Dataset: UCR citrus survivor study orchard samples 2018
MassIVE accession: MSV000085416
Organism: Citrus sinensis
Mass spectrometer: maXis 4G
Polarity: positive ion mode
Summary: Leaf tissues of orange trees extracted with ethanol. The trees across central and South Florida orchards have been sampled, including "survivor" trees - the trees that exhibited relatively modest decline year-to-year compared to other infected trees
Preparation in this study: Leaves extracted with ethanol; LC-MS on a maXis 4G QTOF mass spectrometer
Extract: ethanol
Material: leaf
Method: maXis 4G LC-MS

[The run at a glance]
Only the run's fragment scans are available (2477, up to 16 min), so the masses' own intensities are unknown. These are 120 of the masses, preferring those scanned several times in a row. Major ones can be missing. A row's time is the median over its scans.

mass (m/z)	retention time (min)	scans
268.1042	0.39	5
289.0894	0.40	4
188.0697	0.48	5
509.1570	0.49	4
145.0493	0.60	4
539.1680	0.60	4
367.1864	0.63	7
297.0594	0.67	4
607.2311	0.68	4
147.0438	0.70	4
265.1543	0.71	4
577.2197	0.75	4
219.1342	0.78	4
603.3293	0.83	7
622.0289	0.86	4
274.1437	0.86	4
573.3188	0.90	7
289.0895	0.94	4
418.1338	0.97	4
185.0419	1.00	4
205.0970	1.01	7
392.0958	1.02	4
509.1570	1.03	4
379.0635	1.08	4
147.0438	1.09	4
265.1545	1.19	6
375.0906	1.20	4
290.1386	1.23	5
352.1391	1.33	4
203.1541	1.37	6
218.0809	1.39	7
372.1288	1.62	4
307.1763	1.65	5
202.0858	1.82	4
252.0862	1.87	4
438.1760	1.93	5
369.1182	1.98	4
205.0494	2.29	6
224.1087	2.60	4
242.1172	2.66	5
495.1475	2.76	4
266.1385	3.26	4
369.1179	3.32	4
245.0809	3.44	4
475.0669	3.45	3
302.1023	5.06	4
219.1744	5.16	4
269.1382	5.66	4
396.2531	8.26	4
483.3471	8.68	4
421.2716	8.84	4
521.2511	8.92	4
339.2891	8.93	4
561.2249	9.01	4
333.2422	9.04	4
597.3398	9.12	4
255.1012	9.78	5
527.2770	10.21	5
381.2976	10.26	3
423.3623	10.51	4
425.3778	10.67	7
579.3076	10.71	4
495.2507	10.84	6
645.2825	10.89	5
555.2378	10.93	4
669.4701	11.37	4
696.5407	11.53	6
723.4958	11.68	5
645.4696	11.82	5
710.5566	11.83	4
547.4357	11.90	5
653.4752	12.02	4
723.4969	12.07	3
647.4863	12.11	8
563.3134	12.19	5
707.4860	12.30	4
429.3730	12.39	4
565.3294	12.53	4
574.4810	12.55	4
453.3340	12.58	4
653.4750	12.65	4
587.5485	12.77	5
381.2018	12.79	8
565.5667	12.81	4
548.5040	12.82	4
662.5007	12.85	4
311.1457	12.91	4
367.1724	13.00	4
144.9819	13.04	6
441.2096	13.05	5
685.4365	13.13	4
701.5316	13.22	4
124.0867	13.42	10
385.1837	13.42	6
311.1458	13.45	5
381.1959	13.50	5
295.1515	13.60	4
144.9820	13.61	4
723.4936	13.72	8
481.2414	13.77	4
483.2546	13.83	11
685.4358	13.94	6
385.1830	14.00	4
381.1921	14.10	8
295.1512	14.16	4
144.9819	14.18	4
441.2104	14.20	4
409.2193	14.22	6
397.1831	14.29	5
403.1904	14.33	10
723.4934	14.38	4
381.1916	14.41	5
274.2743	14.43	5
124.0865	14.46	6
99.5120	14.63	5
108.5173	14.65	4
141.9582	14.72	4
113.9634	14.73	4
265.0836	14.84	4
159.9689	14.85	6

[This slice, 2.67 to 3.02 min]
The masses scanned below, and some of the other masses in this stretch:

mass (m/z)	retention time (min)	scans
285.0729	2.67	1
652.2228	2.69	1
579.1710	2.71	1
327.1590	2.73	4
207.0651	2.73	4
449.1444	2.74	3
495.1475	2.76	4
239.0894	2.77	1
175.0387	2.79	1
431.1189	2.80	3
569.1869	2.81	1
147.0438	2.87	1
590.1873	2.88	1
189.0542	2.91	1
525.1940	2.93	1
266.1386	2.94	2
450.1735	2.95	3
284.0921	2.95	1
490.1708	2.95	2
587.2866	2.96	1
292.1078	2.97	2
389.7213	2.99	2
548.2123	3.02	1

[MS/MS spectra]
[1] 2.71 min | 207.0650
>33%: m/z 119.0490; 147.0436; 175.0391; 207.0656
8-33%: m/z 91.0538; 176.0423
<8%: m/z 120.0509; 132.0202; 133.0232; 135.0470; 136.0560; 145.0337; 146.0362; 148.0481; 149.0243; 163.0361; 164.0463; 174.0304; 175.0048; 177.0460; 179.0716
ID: Ion formula C11H11O4+; adduct and structure open.
Annotated peaks:
  91.0538: C7H7+
  119.0490: C8H7O+ loss of C3H4O3
  147.0436: C9H7O2+ loss of C2H4O2
  175.0391: C10H7O3+ loss of CH4O
  207.0656: C11H11O4+ precursor

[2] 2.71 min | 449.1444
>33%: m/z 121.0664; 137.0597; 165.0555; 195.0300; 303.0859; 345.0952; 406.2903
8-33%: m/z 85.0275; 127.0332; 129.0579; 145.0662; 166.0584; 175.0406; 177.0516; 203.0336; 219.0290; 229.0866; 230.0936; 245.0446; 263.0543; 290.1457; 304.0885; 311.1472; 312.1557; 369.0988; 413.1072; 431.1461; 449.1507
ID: Ion formula C22H25O10+; adduct and structure open. This scan alone may not settle the call.

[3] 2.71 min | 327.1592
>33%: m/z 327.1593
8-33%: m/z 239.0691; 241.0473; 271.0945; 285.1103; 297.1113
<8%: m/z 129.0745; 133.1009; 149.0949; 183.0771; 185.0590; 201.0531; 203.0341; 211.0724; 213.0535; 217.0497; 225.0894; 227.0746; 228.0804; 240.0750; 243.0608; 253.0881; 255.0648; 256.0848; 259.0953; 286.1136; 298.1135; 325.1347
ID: Likely formula C20H22O4 ([M+H]+, ion C20H23O4+).
Annotated peaks:
  133.1009: C10H13+
  149.0949: C10H13O+
  185.0590: C12H9O2+
  203.0341: C11H7O4+
  213.0535: C13H9O3+
  217.0497: C12H9O4+
  225.0894: C15H13O2+
  239.0691: C15H11O3+ loss of C5H12O
  255.0648: C15H11O4+ loss of C5H12
  259.0953: C15H15O4+ loss of C5H8
  271.0945: C16H15O4+ loss of C4H8
  285.1103: C17H17O4+ loss of C3H6
  297.1113: C18H17O4+ loss of C2H6
  327.1593: C20H23O4+ precursor
Ranked candidates for C20H22O4 [M+H]+:
  0.29 Dentatin, C=CC(C)(C)c1c2c(c(OC)c3ccc(=O)oc13)C=CC(C)(C)O2
  0.17 C=CC(C)(C)c1c(OC)c2c(c3ccc(=O)oc13)OC(C)(C)C=C2
  0.54 something else

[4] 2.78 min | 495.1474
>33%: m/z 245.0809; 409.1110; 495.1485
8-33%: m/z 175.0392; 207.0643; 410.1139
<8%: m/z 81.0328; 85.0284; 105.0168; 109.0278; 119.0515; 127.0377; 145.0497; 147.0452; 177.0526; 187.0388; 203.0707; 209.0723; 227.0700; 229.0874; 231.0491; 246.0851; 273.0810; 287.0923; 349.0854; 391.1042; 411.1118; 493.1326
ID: Likely COc1cc(C=CC(=O)OCC2OC(OC(C)(C)C(=O)O)C(O)C(O)C2O)cc(OC)c1O or a close isomer (C21H28O12, [M+Na]+).
Annotated peaks:
  81.0328: C5H5O+
  85.0284: C4H5O2+
  109.0278: C6H5O2+
  127.0377: C6H7O3+
  145.0497: C6H9O4+
  175.0392: C10H7O3+
  177.0526: C8H10NaO3+
  203.0707: C12H11O3+
  207.0643: C11H11O4+
  227.0700: C14H11O3+
  245.0809: C14H13O4+
  273.0810: C8H17O10+
  495.1485: C21H28NaO12+ precursor

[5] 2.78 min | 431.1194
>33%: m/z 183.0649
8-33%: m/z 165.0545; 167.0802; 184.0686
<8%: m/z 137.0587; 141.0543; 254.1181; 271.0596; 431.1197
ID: Likely formula C18H22O12 ([M+H]+, ion C18H23O12+). Class: Organooxygen compounds.
Annotated peaks:
  137.0587: C8H9O2+
  165.0545: C9H9O3+
  183.0649: C9H11O4+
  271.0596: C15H11O5+
  431.1197: C18H23O12+ precursor

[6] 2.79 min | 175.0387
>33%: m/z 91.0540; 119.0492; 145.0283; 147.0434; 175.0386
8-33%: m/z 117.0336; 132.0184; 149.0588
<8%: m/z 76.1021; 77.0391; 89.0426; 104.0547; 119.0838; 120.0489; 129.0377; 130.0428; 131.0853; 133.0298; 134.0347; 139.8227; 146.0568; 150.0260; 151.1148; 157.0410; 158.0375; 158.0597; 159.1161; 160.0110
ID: Ion formula C10H7O3+; adduct and structure open. This scan alone may not settle the call.
Annotated peaks:
  77.0391: C6H5+ loss of C4H2O3
  91.0540: C7H7+ loss of C3O3
  117.0336: C8H5O+ loss of C2H2O2
  119.0492: C8H7O+ loss of C2O2
  145.0283: C9H5O2+ loss of CH2O
  147.0434: C9H7O2+ loss of CO
  175.0386: C10H7O3+ precursor

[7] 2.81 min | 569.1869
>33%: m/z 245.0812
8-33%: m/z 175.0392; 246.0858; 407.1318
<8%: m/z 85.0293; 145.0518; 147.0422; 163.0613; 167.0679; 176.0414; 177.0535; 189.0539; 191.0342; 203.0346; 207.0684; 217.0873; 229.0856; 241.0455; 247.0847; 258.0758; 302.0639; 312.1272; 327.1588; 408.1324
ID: Likely formula C26H32O14 ([M+H]+, ion C26H33O14+).
Annotated peaks:
  175.0392: C10H7O3+
  191.0342: C10H7O4+
  245.0812: C14H13O4+
  407.1318: C20H23O9+

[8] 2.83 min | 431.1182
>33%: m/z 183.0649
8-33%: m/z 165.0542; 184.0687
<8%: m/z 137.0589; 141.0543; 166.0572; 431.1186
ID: Likely formula C18H22O12 ([M+H]+, ion C18H23O12+).
Annotated peaks:
  165.0542: C9H9O3+
  183.0649: C9H11O4+
  431.1186: C18H23O12+ precursor

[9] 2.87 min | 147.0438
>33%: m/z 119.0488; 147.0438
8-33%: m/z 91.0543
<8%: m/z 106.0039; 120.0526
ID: Ion formula C9H7O2+; adduct and structure open.
Annotated peaks:
  91.0543: C7H7+ loss of C2O2
  119.0488: C8H7O+ loss of CO
  147.0438: C9H7O2+ precursor

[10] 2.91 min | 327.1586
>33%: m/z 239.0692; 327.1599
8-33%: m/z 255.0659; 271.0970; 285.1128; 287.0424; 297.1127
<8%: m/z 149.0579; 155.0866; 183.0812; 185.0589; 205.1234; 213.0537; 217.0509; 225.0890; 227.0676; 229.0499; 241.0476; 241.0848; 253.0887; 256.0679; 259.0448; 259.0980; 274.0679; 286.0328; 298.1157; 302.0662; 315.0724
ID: Tentative composition C20H23O4+. This scan alone may not settle the call.

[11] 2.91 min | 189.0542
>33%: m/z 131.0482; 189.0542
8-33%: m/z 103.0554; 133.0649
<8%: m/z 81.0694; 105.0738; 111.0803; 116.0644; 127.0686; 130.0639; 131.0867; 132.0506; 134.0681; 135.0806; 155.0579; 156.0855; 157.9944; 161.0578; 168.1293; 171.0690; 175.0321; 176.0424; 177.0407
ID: Likely formula C11H8O3 ([M+H]+, ion C11H9O3+).
Annotated peaks:
  131.0482: C9H7O+ loss of C2H2O2
  133.0649: C9H9O+ loss of C2O2
  189.0542: C11H9O3+ precursor
Ranked candidates for C11H8O3 [M+H]+:
  0.13 5H-benzo[f][1,3]benzodioxol-6-one, O=C1C=Cc2cc3c(cc2C1)OCO3
  0.09 6H-benzo[g][1,3]benzodioxol-7-one, O=C1C=Cc2c(ccc3c2OCO3)C1
  0.09 6-methylidene-5H-cyclopenta[f][1,3]benzodioxol-7-one, C=C1Cc2cc3c(cc2C1=O)OCO3
  0.69 something else

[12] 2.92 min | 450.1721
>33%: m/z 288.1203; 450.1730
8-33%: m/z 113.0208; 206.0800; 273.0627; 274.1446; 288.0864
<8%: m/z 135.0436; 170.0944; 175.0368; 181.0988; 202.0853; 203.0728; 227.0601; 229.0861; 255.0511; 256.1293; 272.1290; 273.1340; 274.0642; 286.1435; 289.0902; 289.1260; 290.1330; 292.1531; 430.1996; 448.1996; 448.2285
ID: Likely formula C20H29NO9 ([M+Na]+, ion C20H29NNaO9+). This scan alone may not settle the call.
Annotated peaks:
  113.0208: C3H6NaO3+
  202.0853: C12H12NO2+
  206.0800: C11H12NO3+
  256.1293: C14H19NNaO2+
  286.1435: C17H20NO3+
  288.1203: C14H19NNaO4+
  292.1531: C16H22NO4+
  450.1730: C20H29NNaO9+ precursor

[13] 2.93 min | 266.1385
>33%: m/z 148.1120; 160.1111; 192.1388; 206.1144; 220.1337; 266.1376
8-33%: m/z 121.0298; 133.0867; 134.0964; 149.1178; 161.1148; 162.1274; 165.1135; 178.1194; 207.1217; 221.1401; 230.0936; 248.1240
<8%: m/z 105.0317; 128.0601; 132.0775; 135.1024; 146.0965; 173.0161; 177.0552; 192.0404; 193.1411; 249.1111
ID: [M+H]+ of C14H19NO4; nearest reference COCC(=O)N(c1c(C)cccc1C)C(C)C(=O)O, or a close isomer.
Annotated peaks:
  134.0964: C9H12N+
  146.0965: C10H12N+
  148.1120: C10H14N+
  160.1111: C11H14N+
  162.1274: C11H16N+
  192.1388: C12H18NO+ loss of C2H2O3
  220.1337: C13H18NO2+ loss of CH2O2
  266.1376: C14H20NO4+ precursor

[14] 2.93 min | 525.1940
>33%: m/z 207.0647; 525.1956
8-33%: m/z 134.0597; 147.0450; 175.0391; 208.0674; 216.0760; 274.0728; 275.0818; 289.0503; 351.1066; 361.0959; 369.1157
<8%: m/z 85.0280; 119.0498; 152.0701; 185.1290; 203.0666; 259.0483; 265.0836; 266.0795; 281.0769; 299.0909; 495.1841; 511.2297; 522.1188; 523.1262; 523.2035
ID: Tentative composition C23H34NaO12+. This scan alone may not settle the call.
Annotated peaks:
  85.0280: C4H5O2+
  119.0498: C8H7O+
  175.0391: C10H7O3+
  203.0666: C10H12NaO3+
  207.0647: C11H11O4+
  216.0760: C11H13NaO3+•
  351.1066: C17H19O8+
  495.1841: C22H32NaO11+ loss of CH2O
  525.1956: C23H34NaO12+ precursor
Ranked candidates for C23H34O12 [M+Na]+:
  0.14 C=CCc1cc(OC)c(OC2OC(COC3OC(C)C(O)C(O)C3O)C(O)C(O)C2O)c(OC)c1
  0.03 C=CCc1cc(OC)c(OC2OC(CO)C(O)C(O)C2OC2OC(C)C(O)C(O)C2O)c(OC)c1
  0.83 something else

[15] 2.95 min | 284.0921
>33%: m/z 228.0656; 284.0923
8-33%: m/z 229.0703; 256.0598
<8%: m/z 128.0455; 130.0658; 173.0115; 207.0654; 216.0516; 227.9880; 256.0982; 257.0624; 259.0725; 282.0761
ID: Ion formula C16H14NO4+; adduct and structure open.
Annotated peaks:
  207.0654: C11H11O4+ loss of C5H3N
  228.0656: C13H10NO3+ loss of C3H4O
  256.0598: C14H10NO4+ loss of C2H4
  284.0923: C16H14NO4+ precursor

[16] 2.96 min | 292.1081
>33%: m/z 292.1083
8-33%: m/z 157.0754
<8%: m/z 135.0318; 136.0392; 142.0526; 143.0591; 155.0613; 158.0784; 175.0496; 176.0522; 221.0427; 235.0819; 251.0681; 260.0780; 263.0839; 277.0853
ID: Tentative composition C17H14N3O2+.
Annotated peaks:
  136.0392: C7H6NO2+
  142.0526: C9H6N2+•
  143.0591: C9H7N2+
  157.0754: C10H9N2+
  175.0496: C9H7N2O2+
  251.0681: C14H9N3O2+•
  277.0853: C16H11N3O2+•
  292.1083: C17H14N3O2+ precursor

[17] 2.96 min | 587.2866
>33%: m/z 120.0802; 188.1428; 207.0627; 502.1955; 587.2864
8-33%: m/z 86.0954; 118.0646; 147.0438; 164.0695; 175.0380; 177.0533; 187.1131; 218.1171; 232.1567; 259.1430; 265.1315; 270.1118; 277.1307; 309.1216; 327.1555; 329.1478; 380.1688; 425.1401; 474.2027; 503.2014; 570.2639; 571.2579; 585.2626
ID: Likely formula C33H38N4O6 ([M+H]+, ion C33H39N4O6+). This scan alone may not settle the call.
Annotated peaks:
  86.0954: C5H12N+
  118.0646: C8H8N+
  120.0802: C8H10N+
  147.0438: C9H7O2+
  164.0695: C9H10NO2+
  175.0380: C10H7O3+
  188.1428: C13H18N+
  207.0627: C9H9N3O3+•
  218.1171: C13H16NO2+
  259.1430: C15H19N2O2+
  270.1118: C16H16NO3+
  277.1307: C15H19NO4+•
  309.1216: C18H17N2O3+
  327.1555: C15H23N2O6+
  329.1478: C18H21N2O4+
  380.1688: C17H24N4O6+•
  425.1401: C30H19NO2+•
  502.1955: C28H28N3O6+ loss of C5H11N
  587.2864: C33H39N4O6+ precursor

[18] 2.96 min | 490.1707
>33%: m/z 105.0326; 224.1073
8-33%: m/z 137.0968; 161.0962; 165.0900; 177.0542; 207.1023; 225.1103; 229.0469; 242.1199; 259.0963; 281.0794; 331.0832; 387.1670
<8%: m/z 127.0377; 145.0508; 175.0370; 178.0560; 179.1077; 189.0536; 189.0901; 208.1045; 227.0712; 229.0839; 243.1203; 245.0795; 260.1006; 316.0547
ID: Likely formula C24H27NO10 ([M+H]+, ion C24H28NO10+). This scan alone may not settle the call.
Annotated peaks:
  105.0326: C7H5O+
  127.0377: C6H7O3+
  161.0962: C11H13O+
  165.0900: C10H13O2+
  177.0542: C10H9O3+
  189.0536: C11H9O3+
  189.0901: C12H13O2+
  224.1073: C15H14NO+
  245.0795: C14H13O4+
  259.0963: C15H15O4+
  281.0794: C17H13O4+
Ranked candidates for C24H27NO10 [M+H]+:
  0.14 O=C(O)CC(=O)OCC1OC(OC(CNC(=O)c2ccccc2)c2ccccc2)C(O)C(O)C1O (in silico)
  0.86 something else

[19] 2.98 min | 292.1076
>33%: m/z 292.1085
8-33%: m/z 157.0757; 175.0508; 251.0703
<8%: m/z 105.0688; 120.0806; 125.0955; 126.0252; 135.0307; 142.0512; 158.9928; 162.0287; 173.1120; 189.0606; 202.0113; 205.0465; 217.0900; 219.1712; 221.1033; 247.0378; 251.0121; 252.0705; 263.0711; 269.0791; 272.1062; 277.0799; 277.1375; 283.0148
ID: Tentative composition C17H14N3O2+. This scan alone may not settle the call.

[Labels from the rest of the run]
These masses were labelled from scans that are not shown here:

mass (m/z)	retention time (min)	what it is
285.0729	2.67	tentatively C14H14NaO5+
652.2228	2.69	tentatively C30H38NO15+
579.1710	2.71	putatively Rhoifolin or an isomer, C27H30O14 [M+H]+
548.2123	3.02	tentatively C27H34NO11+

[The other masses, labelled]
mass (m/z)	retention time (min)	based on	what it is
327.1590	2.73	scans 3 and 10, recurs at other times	probably C20H22O4 [M+H]+ (perhaps background, or a peak's tail)
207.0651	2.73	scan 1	C11H11O4+
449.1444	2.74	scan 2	probably C22H25O10+
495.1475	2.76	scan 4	likely COc1cc(C=CC(=O)OCC2OC(OC(C)(C)C(=O)O)C(O)C(O)C2O)cc(OC)c1O or an isomer, C21H28O12 [M+Na]+
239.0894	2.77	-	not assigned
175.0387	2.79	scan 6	probably C10H7O3+
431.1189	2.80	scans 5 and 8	probably C18H22O12 [M+H]+
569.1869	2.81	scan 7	probably C26H32O14 [M+H]+
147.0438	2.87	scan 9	C9H7O2+
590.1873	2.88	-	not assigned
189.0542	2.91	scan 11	probably C11H8O3 [M+H]+
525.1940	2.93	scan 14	tentatively C23H34NaO12+
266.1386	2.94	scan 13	tentatively COCC(=O)N(c1c(C)cccc1C)C(C)C(=O)O or an isomer, C14H19NO4 [M+H]+
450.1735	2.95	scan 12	probably C20H29NO9 [M+Na]+
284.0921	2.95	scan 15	C16H14NO4+
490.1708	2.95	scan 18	probably C24H27NO10 [M+H]+
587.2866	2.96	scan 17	probably C33H38N4O6 [M+H]+
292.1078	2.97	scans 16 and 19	tentatively C17H14N3O2+
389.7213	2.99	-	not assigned